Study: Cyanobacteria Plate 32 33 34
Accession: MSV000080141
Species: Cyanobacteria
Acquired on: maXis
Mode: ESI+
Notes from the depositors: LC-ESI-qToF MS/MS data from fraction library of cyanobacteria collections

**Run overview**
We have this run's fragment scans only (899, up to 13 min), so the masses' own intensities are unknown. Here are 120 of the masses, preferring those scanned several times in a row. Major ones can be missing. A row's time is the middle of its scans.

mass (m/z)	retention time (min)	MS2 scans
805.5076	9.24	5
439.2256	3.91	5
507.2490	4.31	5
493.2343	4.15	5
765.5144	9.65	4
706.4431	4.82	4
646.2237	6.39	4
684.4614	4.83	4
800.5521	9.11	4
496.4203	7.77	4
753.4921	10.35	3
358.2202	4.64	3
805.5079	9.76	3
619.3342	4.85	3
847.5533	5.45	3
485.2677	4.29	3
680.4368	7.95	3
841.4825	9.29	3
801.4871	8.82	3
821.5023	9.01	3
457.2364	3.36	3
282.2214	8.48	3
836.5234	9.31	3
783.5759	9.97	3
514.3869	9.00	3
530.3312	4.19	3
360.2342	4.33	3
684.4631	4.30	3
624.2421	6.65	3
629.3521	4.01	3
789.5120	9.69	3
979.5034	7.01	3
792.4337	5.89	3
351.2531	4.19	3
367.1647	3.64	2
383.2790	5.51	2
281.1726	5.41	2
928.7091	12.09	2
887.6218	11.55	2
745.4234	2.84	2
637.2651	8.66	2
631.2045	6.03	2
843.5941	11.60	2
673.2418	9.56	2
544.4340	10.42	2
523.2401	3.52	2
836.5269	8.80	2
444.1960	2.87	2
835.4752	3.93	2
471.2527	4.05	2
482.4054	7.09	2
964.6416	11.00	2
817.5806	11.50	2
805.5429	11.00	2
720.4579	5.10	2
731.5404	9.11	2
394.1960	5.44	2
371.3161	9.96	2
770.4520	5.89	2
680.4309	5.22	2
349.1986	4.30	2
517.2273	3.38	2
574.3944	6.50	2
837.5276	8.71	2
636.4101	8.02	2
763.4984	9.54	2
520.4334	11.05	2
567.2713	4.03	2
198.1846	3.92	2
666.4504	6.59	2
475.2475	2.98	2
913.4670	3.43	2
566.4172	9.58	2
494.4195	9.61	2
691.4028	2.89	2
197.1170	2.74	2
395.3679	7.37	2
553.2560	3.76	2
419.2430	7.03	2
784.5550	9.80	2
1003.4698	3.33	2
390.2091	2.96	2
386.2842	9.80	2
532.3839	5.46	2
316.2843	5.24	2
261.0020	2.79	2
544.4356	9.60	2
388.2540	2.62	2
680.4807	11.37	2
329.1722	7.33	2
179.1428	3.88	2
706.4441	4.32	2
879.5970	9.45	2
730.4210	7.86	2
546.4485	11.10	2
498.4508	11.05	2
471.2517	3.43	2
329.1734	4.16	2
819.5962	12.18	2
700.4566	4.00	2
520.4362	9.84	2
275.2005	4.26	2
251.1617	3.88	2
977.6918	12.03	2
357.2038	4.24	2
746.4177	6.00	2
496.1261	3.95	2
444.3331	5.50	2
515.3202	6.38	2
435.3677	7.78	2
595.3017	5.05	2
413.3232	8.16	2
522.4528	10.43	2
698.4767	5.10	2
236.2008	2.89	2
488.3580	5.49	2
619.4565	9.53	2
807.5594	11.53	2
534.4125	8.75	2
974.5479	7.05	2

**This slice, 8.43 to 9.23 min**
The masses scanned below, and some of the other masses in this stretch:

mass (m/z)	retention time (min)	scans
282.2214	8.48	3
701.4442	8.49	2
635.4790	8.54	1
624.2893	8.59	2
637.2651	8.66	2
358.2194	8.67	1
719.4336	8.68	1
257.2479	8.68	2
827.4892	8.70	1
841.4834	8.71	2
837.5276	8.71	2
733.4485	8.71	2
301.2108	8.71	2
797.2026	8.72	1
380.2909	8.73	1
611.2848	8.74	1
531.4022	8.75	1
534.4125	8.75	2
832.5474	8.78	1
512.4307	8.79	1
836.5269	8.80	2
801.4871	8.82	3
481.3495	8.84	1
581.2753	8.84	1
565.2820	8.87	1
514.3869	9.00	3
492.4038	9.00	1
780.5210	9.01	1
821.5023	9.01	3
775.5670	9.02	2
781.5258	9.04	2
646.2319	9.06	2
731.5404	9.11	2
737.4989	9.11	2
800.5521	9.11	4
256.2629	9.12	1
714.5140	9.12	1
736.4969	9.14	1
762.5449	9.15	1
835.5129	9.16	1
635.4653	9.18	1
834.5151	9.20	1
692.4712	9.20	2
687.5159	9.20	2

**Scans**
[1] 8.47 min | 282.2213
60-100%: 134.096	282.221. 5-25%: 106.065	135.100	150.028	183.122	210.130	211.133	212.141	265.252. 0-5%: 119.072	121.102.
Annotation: Likely formula C20H27N ([M+H]+, ion C20H28N+). Estimated probability 0.92. Likely class: Benzene and substituted derivatives. This scan alone may not settle the call.
Ranked candidates for C20H27N [M+H]+: 0.29 N-phenyl-4-(2,4,4-trimethylpentan-2-yl)aniline, CC(C)(C)CC(C)(C)c1ccc(Nc2ccccc2)cc1 | 0.03 DBDPA, CC(C)(C)c1ccc(Nc2ccc(C(C)(C)C)cc2)cc1 | 0.68 something else

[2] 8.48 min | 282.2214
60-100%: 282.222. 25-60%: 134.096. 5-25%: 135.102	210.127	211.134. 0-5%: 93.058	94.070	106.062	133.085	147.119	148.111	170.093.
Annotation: Likely formula C20H27N ([M+H]+, ion C20H28N+). This scan alone may not settle the call. Estimated probability 0.92.
Ranked candidates for C20H27N [M+H]+: 0.29 N-phenyl-4-(2,4,4-trimethylpentan-2-yl)aniline, CC(C)(C)CC(C)(C)c1ccc(Nc2ccccc2)cc1 | 0.03 DBDPA, CC(C)(C)c1ccc(Nc2ccc(C(C)(C)C)cc2)cc1 | 0.68 something else

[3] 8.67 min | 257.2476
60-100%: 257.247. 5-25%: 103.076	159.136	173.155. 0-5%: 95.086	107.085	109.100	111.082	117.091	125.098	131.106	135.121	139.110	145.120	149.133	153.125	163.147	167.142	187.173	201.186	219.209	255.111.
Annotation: The ion is C16H33O2+. This scan alone may not settle the call.

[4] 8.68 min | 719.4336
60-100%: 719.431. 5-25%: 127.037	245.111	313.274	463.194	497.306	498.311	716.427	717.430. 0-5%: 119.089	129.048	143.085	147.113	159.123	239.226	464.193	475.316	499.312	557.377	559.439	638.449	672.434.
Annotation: Neutral losses: C6H10O5 to 557.377. Low-mass fragments fit 159.123 C6H15N4O+, 143.085 C11H11+.

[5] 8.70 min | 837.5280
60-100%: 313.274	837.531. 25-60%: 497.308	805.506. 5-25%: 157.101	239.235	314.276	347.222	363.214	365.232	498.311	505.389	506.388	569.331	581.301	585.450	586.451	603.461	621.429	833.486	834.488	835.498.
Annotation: Low-mass fragments fit 157.101 C12H13+.

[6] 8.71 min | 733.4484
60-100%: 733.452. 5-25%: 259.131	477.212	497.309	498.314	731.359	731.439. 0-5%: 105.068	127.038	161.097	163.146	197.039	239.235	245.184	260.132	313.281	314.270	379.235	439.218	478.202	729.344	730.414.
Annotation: No confident match or formula.

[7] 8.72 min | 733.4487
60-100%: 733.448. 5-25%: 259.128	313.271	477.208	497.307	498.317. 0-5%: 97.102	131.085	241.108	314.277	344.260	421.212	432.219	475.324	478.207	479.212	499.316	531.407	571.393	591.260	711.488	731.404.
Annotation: Neutral losses: C6H10O5 to 571.393. Low-mass fragments fit 131.085 C10H11+, 97.102 C7H13+.

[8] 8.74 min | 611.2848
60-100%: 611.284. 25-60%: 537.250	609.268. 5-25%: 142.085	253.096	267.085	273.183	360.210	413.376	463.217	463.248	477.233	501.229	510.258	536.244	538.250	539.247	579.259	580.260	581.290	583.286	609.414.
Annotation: Best ion formula, uncertain: C35H39N4O6+. Estimated probability 0.60.
Ranked candidates for C35H38N4O6 [M+H]+: 0.37 C=CC1=C(C)C(C=c2[nH]c(=Cc3[nH]c(C=C4NC(=O)C(C)=C4C=C)c(C)c3CCC(=O)OC)c(CCC(=O)OC)c2C)=NC1=O | 0.63 something else

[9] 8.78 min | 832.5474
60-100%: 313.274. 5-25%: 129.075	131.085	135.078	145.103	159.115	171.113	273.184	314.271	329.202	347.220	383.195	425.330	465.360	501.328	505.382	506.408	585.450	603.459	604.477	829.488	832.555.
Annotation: Low-mass fragments fit 131.085 C10H11+.

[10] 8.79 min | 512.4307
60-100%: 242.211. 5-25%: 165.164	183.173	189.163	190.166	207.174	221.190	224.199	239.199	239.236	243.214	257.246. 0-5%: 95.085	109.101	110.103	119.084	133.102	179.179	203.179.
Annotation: Best ion formula, uncertain: C30H58NO5+. Estimated probability 0.61.

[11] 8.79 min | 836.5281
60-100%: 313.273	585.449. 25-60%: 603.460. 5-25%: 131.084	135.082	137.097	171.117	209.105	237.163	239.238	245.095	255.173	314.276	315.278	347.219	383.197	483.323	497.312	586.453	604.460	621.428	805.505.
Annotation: Best ion formula, uncertain: C42H79NO13P+. Estimated probability 0.58.

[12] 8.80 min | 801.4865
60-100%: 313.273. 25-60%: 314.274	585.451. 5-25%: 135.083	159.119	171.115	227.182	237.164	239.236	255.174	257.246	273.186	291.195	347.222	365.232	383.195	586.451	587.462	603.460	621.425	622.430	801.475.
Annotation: Neutral losses: C6H12O6 to 621.425.

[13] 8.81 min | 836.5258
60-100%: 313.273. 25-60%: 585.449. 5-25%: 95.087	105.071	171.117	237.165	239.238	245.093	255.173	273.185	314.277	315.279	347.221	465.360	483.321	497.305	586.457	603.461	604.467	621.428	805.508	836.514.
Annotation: Best ion formula, uncertain: C42H79NO13P+. Estimated probability 0.58.

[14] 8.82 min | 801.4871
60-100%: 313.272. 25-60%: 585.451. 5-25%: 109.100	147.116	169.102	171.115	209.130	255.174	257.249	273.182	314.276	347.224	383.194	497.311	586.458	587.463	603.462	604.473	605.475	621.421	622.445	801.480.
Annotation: Neutral losses: C6H12O6 to 621.421.

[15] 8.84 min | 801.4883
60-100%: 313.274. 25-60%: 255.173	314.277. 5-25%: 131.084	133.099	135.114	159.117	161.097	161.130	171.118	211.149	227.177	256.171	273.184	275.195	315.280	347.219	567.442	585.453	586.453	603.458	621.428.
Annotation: Neutral losses: C6H12O6 to 621.428. Low-mass fragments fit 171.118 C13H15+, 159.117 C12H15+.

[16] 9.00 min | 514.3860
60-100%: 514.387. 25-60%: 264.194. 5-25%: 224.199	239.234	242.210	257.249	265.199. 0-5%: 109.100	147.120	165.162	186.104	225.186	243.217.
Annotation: Ranked ion formulas (unconfirmed): C27H52N3O6+, score 0.16.

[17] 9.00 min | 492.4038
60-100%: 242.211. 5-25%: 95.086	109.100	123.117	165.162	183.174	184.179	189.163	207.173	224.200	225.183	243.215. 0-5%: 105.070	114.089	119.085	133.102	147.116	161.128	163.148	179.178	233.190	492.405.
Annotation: Low-mass fragments fit 123.117 C9H15+, 95.086 C7H11+.

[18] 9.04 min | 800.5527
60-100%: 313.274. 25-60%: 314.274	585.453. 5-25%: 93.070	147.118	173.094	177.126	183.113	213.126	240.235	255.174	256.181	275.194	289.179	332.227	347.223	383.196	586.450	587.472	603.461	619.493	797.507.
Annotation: Low-mass fragments fit 93.070 C7H9+.

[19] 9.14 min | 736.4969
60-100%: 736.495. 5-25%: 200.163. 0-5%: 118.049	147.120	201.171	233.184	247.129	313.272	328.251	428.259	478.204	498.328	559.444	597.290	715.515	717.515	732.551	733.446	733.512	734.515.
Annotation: Best ion formula, uncertain: C41H71NO8P+. This scan alone may not settle the call.

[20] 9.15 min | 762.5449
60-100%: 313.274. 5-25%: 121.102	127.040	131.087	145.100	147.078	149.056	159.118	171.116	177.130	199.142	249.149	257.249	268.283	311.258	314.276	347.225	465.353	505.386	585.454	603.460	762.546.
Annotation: Best ion formula, uncertain: C44H77NO7P+.

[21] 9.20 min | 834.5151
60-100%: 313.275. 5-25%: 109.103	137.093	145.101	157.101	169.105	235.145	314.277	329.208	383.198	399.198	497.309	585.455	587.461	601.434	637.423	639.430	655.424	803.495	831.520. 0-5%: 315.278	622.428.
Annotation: Low-mass fragments fit 157.101 C12H13+, 145.101 C11H13+.

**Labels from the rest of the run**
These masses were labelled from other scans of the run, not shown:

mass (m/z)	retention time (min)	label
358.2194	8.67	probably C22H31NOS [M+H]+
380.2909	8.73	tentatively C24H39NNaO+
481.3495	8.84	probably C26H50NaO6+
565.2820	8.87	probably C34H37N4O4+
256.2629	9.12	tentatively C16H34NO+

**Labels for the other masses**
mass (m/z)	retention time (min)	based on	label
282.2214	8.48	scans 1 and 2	probably C20H27N [M+H]+
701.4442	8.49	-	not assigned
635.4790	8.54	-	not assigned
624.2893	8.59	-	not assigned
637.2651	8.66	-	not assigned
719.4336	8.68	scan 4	not assigned
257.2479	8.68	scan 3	probably C16H33O2+
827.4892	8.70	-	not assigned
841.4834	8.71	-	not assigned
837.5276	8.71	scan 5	not assigned
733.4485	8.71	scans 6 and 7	not assigned
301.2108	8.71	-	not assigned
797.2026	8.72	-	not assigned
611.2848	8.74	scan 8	tentatively C35H39N4O6+
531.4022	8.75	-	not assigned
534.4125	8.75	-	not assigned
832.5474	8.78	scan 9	not assigned
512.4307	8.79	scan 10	tentatively C30H58NO5+
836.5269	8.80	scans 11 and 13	tentatively C42H79NO13P+
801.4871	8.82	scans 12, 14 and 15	not assigned
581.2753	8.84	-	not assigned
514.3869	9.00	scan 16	not assigned
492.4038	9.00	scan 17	not assigned
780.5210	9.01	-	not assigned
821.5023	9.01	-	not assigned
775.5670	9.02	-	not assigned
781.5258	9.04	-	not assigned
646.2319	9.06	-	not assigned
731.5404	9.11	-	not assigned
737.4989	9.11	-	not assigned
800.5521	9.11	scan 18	not assigned
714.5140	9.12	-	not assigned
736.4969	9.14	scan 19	tentatively C41H71NO8P+
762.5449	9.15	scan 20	tentatively C44H77NO7P+
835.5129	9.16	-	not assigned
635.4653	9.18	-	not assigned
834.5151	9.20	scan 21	not assigned
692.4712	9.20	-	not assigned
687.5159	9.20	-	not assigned